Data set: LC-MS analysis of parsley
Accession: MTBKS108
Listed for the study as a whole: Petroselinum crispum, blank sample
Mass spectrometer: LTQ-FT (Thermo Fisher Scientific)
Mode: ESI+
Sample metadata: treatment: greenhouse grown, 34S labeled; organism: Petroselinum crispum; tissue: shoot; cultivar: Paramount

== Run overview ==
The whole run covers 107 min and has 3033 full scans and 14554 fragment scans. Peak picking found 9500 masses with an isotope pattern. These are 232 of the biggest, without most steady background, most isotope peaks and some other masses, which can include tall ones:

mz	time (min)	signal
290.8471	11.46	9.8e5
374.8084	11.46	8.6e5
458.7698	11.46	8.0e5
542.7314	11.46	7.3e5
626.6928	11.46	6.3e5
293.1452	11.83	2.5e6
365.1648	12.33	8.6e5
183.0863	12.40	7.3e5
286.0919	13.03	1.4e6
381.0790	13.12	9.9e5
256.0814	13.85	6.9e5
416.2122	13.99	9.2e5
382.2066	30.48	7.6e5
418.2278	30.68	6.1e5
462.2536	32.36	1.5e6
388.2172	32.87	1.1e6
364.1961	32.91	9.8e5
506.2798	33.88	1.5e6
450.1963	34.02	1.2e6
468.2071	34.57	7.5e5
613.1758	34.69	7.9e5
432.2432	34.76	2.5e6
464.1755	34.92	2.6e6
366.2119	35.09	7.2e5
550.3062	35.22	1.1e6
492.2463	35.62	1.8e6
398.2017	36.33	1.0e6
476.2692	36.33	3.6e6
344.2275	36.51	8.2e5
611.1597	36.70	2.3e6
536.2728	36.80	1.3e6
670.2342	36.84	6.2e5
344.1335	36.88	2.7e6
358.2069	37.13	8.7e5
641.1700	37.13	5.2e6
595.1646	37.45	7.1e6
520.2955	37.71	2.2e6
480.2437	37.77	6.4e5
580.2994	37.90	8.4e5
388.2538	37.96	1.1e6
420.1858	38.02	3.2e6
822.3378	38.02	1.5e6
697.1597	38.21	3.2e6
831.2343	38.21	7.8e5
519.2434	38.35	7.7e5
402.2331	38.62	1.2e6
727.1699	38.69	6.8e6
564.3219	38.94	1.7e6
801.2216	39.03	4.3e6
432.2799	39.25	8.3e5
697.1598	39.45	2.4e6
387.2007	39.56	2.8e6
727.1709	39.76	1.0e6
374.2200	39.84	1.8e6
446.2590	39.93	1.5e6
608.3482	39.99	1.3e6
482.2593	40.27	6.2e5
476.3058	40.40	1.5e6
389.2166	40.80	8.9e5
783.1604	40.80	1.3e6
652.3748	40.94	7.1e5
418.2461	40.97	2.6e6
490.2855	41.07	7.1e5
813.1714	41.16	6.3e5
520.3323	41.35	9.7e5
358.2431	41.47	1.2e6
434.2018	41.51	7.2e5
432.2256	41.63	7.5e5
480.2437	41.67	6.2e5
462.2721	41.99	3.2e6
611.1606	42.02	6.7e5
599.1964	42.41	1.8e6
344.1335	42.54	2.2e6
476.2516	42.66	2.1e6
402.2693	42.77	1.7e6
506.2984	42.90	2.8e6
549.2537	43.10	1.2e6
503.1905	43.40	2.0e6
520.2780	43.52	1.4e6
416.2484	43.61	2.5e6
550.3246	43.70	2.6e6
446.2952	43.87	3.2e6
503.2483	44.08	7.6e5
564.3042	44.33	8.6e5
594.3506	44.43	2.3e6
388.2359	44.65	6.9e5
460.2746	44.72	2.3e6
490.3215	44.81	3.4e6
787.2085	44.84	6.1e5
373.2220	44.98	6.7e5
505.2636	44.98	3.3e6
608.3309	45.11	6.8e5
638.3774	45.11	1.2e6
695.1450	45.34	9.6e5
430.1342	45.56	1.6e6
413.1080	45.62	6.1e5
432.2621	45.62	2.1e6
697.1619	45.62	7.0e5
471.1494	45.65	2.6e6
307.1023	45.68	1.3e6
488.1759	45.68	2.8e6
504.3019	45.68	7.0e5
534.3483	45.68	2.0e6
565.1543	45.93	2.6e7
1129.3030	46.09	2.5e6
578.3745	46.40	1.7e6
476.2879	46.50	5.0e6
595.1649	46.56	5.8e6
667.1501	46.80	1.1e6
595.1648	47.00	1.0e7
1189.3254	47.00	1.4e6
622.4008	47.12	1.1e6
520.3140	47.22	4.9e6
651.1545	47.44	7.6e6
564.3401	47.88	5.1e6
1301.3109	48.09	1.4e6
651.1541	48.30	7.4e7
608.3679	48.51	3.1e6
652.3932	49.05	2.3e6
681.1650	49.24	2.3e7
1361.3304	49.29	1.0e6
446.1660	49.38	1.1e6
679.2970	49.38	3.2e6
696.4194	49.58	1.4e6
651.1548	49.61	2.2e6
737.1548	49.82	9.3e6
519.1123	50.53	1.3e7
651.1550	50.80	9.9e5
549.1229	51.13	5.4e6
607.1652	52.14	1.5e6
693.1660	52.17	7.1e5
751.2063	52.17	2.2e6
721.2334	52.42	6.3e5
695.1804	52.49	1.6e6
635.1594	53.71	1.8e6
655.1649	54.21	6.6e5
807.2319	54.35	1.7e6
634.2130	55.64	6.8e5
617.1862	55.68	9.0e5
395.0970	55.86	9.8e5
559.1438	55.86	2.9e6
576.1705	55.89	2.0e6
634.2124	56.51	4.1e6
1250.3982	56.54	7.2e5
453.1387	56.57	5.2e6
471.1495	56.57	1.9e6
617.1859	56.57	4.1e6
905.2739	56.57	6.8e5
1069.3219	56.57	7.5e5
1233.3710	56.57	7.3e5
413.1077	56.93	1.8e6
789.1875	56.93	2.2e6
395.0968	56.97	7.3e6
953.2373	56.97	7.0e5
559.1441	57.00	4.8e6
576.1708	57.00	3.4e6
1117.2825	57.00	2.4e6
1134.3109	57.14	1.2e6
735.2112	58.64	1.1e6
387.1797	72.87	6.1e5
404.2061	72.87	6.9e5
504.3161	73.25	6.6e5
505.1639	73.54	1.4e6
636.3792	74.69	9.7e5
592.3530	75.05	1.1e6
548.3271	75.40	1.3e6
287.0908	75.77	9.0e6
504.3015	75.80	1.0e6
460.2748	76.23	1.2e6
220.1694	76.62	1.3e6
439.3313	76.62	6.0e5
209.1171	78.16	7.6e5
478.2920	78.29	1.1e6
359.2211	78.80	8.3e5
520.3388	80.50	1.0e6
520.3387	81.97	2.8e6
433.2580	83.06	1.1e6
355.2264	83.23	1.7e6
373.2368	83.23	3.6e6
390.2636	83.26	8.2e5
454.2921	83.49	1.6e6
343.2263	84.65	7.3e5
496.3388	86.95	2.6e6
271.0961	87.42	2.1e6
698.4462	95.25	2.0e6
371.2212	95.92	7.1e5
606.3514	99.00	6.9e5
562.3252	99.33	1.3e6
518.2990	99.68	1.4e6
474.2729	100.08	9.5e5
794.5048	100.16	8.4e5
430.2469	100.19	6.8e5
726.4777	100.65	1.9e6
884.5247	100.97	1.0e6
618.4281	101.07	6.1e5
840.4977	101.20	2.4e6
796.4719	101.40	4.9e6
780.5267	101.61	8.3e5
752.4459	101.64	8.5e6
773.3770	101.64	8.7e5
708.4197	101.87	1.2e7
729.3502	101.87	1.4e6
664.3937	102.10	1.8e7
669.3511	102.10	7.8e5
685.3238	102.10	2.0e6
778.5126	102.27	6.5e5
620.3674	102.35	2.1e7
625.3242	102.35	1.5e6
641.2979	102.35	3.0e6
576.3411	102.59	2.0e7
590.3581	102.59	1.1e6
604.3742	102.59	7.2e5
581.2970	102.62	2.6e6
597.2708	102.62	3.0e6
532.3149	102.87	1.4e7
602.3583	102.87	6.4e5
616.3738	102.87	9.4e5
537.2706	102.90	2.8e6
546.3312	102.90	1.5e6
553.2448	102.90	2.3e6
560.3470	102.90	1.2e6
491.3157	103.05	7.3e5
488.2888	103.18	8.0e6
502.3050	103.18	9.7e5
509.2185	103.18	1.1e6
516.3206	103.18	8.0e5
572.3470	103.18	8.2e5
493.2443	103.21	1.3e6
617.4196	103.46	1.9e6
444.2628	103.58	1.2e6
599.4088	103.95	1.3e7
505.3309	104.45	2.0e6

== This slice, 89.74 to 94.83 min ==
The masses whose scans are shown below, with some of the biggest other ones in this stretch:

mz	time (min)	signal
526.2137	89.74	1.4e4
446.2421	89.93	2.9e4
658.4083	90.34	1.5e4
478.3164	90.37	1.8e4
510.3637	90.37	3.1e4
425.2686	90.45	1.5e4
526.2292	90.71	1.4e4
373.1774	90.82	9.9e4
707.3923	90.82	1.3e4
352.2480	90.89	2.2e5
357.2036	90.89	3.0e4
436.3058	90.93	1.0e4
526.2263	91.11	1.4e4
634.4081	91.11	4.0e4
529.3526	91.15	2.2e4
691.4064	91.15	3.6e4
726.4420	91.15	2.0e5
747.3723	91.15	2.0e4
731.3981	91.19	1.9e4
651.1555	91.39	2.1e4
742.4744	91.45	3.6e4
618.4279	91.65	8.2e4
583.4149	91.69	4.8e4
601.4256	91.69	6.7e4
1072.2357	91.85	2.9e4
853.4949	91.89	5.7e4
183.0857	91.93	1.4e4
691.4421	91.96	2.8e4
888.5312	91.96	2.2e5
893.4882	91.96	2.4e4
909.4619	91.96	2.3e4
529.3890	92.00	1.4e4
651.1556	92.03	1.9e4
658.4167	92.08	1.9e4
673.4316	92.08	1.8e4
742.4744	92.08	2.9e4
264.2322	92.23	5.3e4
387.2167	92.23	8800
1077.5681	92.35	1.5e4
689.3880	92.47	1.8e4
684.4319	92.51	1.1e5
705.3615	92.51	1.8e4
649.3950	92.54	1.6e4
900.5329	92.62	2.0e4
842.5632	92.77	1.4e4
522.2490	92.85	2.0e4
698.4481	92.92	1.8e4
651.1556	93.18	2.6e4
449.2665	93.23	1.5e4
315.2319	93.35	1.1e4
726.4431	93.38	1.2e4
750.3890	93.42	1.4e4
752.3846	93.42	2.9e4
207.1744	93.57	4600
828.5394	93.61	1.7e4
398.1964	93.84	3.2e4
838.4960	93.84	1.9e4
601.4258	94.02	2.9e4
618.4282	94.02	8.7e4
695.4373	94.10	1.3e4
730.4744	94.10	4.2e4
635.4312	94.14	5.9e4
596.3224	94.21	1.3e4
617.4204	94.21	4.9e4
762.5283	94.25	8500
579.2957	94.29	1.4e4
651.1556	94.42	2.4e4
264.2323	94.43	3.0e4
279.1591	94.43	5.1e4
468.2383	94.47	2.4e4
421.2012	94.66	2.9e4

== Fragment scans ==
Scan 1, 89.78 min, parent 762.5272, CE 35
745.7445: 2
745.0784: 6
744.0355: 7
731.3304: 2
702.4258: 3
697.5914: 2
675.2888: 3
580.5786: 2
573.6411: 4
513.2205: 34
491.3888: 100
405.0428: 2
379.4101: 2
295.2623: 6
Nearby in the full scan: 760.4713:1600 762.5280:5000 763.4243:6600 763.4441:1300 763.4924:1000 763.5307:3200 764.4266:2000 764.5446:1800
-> Ion formula probably C40H77NO10P+.
Peaks: 295.2623 C19H35O2+

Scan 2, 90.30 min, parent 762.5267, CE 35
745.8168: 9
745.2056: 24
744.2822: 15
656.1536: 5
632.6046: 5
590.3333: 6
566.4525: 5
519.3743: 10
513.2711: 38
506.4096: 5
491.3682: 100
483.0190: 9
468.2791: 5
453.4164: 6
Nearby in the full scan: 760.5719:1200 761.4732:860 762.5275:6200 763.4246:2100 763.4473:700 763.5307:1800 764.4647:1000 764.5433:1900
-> Ion formula probably C40H77NO10P+.

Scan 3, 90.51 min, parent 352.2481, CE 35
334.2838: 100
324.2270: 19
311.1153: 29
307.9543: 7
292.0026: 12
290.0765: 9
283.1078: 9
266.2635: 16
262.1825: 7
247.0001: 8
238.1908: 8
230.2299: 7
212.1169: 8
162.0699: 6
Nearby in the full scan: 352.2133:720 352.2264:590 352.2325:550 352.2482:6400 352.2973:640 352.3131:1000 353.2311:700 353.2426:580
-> Ion formula probably C20H34NO4+. A better scan would help confirm this. Some main peaks are unassigned, so the spectrum may be mixed.

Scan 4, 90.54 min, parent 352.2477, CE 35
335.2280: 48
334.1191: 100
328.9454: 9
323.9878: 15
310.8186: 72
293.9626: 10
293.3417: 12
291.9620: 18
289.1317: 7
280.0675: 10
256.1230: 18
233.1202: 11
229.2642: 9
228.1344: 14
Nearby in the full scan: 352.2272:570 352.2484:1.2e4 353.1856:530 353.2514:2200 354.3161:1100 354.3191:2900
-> Ion formula probably C20H34NO4+. A better scan would help confirm this. Some main peaks are unassigned, so the spectrum may be mixed.

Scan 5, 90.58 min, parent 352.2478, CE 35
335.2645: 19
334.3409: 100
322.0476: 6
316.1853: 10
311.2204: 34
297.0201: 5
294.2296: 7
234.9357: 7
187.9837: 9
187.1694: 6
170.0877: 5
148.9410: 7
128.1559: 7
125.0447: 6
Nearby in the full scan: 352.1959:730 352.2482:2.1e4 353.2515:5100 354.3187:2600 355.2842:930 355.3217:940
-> Ion formula probably C20H34NO4+. A better scan would help confirm this. Some main peaks are unassigned, so the spectrum may be mixed.

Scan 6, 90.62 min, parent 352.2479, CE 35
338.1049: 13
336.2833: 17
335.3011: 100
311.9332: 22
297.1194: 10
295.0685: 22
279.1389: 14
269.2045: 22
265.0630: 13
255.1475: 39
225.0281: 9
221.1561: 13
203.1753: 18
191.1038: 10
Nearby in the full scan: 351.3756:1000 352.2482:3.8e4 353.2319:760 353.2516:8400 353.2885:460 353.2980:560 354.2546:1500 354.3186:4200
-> Ion formula probably C20H34NO4+. Some main peaks are unassigned, so the spectrum may be mixed.

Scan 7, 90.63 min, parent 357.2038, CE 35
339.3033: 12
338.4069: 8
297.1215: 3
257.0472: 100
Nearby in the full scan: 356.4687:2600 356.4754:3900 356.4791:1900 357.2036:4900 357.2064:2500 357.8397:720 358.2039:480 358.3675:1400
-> Appears at about the same time as scan 3, and the two masses fit one molecule, C20H30O4, as [M+NH4]+ there and [M+Na]+ here. So this ion is probably C20H30NaO4+.

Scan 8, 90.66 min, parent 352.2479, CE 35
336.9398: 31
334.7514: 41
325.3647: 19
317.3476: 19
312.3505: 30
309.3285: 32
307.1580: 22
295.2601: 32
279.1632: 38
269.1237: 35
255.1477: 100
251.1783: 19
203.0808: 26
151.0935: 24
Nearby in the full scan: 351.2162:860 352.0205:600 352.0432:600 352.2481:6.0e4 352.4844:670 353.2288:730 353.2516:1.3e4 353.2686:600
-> Ion formula probably C20H34NO4+. Some main peaks are unassigned, so the spectrum may be mixed.

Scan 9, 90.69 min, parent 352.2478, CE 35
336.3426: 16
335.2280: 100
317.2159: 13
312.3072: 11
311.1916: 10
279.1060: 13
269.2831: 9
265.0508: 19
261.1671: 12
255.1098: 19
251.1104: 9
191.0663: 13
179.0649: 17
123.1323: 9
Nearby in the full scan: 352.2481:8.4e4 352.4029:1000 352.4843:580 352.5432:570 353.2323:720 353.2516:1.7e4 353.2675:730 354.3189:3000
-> Ion formula probably C20H34NO4+. Some main peaks are unassigned, so the spectrum may be mixed.

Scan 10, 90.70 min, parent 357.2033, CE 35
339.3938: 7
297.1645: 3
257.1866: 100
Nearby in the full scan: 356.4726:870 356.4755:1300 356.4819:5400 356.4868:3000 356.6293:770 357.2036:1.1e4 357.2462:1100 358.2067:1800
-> Appears at about the same time as scan 3, and together they fit one molecule, C20H30O4, as [M+NH4]+ there and [M+Na]+ here. So this ion is probably C20H30NaO4+.
Peaks: 257.1866 C16H26NaO+

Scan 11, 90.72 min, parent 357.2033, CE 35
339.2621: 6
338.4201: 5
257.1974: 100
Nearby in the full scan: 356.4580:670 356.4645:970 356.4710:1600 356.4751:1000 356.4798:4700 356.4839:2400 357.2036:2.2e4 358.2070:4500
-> This mass peaks at the same time as that of scan 3, and the two masses fit one molecule, C20H30O4, as [M+NH4]+ there and [M+Na]+ here. The ion is then C20H30NaO4+.

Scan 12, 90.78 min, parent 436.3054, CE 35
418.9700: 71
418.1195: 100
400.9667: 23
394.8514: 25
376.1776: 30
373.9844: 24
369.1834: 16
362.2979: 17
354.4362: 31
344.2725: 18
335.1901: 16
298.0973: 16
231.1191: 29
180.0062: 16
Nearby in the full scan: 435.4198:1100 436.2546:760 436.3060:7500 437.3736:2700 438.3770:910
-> Ion formula probably C25H42NO5+. Some main peaks are unassigned, so the spectrum may be mixed.

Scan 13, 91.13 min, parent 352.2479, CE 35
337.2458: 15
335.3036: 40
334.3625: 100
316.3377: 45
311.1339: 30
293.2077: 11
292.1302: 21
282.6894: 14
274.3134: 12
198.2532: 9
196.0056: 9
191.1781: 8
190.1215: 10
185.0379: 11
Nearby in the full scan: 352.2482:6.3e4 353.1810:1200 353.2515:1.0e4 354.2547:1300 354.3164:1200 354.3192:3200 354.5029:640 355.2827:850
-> Ion formula probably C20H34NO4+. A better scan would help confirm this. Some main peaks are unassigned, so the spectrum may be mixed.

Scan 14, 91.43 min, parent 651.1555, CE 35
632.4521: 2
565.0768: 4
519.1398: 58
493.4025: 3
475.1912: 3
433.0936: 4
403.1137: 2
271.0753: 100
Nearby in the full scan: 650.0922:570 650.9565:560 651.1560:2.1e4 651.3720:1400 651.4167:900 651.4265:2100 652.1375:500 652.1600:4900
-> Composition C29H31O17+; not identified further. A better scan would help confirm this.
Peaks: 271.0753 C19H11O2+

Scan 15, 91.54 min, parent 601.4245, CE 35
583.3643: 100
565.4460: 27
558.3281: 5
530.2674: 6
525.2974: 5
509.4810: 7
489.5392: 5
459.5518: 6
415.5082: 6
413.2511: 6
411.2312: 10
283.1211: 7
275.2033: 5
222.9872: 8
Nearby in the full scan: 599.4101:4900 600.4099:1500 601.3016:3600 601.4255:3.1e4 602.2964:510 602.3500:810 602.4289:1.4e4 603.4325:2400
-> Ion formula probably C40H57O4+. A better scan would help confirm this. Some main peaks are unassigned, so the spectrum may be mixed.

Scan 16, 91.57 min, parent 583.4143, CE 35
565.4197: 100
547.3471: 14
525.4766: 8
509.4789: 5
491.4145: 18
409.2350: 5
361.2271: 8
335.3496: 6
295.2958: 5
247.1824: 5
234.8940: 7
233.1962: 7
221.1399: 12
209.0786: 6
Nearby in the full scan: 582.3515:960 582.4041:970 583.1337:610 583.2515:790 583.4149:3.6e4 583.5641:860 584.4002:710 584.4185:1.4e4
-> Ion formula probably C40H55O3+. This ion alone may not settle the call. Some main peaks are unassigned, so the spectrum may be mixed.

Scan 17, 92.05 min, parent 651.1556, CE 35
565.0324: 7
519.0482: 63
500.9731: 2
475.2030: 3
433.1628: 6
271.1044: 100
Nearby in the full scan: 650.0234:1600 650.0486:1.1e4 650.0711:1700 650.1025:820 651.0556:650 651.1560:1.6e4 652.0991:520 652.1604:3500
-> Composition C29H31O17+; not identified further. A better scan would help confirm this.

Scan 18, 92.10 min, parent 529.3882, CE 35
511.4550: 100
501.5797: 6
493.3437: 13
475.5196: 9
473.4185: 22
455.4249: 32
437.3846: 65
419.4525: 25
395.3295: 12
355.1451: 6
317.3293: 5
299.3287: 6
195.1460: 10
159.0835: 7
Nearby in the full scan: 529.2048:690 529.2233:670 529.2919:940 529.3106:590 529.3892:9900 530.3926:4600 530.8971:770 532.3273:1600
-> Ion formula probably C33H53O5+. Some main peaks are unassigned, so the spectrum may be mixed.

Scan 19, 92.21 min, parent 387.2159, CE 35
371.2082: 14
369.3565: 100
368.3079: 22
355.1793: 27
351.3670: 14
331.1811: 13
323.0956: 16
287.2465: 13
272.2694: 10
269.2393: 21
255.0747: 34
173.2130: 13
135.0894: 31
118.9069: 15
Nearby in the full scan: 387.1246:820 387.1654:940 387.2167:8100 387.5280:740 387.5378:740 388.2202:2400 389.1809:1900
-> Ion formula probably C23H31O5+. A better scan would help confirm this. Some main peaks are unassigned, so the spectrum may be mixed.

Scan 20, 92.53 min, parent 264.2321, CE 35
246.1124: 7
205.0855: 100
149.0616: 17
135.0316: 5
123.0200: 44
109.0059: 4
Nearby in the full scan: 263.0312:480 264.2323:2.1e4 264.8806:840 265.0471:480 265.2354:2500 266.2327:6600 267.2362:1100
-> Composition C17H30NO+; not identified further. A better scan would help confirm this. Some main peaks are unassigned, so the spectrum may be mixed.

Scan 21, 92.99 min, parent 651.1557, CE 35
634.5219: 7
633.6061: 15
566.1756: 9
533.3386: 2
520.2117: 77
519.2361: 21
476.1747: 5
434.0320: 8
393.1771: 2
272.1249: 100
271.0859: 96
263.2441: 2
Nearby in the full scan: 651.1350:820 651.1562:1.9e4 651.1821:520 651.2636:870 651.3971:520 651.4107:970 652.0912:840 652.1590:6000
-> Composition C29H31O17+; not identified further. A better scan would help confirm this. Some main peaks are unassigned, so the spectrum may be mixed.

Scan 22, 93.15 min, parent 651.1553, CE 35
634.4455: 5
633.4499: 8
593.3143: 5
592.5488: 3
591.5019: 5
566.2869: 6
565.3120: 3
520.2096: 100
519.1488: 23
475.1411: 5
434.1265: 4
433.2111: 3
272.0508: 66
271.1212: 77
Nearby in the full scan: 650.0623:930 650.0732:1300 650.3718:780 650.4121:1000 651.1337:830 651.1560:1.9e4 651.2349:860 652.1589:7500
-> Composition C29H31O17+; not identified further. A better scan would help confirm this. Some main peaks are unassigned, so the spectrum may be mixed.

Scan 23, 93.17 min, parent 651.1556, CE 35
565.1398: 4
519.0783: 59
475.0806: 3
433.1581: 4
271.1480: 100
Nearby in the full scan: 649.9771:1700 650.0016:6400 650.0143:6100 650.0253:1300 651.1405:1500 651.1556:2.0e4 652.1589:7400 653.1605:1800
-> Composition C29H31O17+; not identified further. A better scan would help confirm this.
Peaks: 271.1480 C21H19+; 519.0783 C23H19O14+

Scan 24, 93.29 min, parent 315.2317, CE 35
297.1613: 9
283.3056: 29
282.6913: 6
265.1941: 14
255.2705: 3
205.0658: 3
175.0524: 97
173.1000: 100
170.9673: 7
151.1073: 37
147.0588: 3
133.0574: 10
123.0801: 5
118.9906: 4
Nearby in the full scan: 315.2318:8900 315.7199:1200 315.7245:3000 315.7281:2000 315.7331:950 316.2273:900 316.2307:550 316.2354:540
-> Composition C21H31O2+; not identified further. A better scan would help confirm this. Some main peaks are unassigned, so the spectrum may be mixed.

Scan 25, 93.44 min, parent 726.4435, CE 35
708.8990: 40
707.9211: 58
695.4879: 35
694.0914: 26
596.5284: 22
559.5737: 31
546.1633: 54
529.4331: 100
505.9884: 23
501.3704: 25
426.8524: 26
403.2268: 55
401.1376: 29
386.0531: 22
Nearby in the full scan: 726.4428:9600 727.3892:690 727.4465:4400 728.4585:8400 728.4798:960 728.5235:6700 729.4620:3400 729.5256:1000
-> Ion formula probably C38H64NO12+. A better scan would help confirm this. Some main peaks are unassigned, so the spectrum may be mixed.

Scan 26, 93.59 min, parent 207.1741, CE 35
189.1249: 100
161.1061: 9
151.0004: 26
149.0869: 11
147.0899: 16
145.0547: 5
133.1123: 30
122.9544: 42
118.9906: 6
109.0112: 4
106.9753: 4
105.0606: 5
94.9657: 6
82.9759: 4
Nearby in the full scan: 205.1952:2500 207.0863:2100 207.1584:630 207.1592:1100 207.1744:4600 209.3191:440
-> Composition C14H23O+; not identified further. A better scan would help confirm this. Some main peaks are unassigned, so the spectrum may be mixed.

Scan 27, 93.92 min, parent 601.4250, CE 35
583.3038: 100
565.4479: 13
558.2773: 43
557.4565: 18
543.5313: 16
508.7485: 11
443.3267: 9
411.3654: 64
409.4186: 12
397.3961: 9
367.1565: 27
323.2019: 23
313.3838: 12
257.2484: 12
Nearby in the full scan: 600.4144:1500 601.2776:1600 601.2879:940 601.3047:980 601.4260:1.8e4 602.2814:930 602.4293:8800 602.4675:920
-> Ion formula probably C40H57O4+. Some main peaks are unassigned, so the spectrum may be mixed.

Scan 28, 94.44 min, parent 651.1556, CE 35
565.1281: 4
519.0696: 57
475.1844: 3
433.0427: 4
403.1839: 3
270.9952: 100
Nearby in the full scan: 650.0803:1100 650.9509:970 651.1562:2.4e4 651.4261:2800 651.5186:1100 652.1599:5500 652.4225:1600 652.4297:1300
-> Composition C29H31O17+; not identified further. A better scan would help confirm this.

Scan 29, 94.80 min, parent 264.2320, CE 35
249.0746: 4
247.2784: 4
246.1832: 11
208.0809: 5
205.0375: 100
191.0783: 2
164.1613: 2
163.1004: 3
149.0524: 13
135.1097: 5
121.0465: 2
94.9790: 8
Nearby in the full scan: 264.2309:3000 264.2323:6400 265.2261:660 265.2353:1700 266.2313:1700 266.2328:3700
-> Composition C17H30NO+; not identified further. A better scan would help confirm this. Some main peaks are unassigned, so the spectrum may be mixed.

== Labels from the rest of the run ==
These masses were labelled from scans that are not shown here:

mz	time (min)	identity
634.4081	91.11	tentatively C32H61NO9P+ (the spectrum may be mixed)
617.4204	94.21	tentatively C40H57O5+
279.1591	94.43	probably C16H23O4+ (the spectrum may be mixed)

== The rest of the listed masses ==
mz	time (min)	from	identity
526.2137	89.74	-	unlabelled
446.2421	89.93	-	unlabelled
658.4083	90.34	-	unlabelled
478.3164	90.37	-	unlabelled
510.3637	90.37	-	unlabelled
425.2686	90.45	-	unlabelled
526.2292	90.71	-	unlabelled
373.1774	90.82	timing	probably [M+K]+ of the molecule that gives 352.2480 (tentatively C20H30O4)
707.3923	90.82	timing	probably [2M+K]+ of the molecule that gives 352.2480 (tentatively C20H30O4)
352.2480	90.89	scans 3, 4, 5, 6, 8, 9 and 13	tentatively C20H34NO4+ (the spectrum may be mixed), which with 357.2036, 373.1774 and 707.3923 fits [M+NH4]+ of C20H30O4
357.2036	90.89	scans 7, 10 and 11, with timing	probably [M+Na]+ of the molecule that gives 352.2480 (tentatively C20H30O4)
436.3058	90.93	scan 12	tentatively C25H42NO5+ (the spectrum may be mixed)
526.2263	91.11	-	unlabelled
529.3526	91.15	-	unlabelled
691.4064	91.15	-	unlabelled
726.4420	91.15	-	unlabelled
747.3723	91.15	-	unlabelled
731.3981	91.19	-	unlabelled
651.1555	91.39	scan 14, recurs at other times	probably C29H31O17+ (perhaps background, or a peak's tail)
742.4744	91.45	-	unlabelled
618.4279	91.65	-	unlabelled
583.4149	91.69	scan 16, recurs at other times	tentatively C40H55O3+ (the spectrum may be mixed) (perhaps background, or a peak's tail)
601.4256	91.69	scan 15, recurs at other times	tentatively C40H57O4+ (the spectrum may be mixed) (perhaps background, or a peak's tail)
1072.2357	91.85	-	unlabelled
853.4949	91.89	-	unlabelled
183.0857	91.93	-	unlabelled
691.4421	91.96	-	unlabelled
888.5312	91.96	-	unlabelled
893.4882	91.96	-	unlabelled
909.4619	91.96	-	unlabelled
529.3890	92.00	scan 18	tentatively C33H53O5+ (the spectrum may be mixed)
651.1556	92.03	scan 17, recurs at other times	probably C29H31O17+ (perhaps background, or a peak's tail)
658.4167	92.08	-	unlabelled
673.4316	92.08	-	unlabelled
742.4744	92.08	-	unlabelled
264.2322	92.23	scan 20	probably C17H30NO+ (the spectrum may be mixed)
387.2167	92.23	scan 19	tentatively C23H31O5+ (the spectrum may be mixed)
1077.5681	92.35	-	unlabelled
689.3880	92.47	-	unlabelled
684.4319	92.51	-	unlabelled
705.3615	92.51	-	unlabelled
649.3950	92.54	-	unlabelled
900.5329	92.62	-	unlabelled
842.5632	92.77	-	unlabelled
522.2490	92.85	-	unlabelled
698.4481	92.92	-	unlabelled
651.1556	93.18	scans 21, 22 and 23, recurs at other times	probably C29H31O17+ (the spectrum may be mixed) (perhaps background, or a peak's tail)
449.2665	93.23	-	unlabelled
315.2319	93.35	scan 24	probably C21H31O2+ (the spectrum may be mixed)
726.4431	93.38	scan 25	tentatively C38H64NO12+ (the spectrum may be mixed)
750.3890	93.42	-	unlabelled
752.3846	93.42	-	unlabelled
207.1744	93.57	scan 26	probably C14H23O+ (the spectrum may be mixed)
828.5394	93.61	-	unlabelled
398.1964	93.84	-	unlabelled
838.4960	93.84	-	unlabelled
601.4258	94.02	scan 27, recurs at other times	tentatively C40H57O4+ (the spectrum may be mixed) (perhaps background, or a peak's tail)
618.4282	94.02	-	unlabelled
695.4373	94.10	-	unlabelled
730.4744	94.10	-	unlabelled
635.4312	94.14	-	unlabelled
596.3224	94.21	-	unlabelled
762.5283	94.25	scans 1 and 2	tentatively C40H77NO10P+
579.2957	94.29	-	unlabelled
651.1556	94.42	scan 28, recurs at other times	probably C29H31O17+ (perhaps background, or a peak's tail)
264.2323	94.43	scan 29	probably C17H30NO+ (the spectrum may be mixed)
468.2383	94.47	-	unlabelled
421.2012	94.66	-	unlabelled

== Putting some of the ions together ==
- At 90.89 min, 4 masses probably come from one molecule, C20H30O4: 352.2480 [M+NH4]+, 357.2036 [M+Na]+, 373.1774 [M+K]+ and 707.3923 [2M+K]+.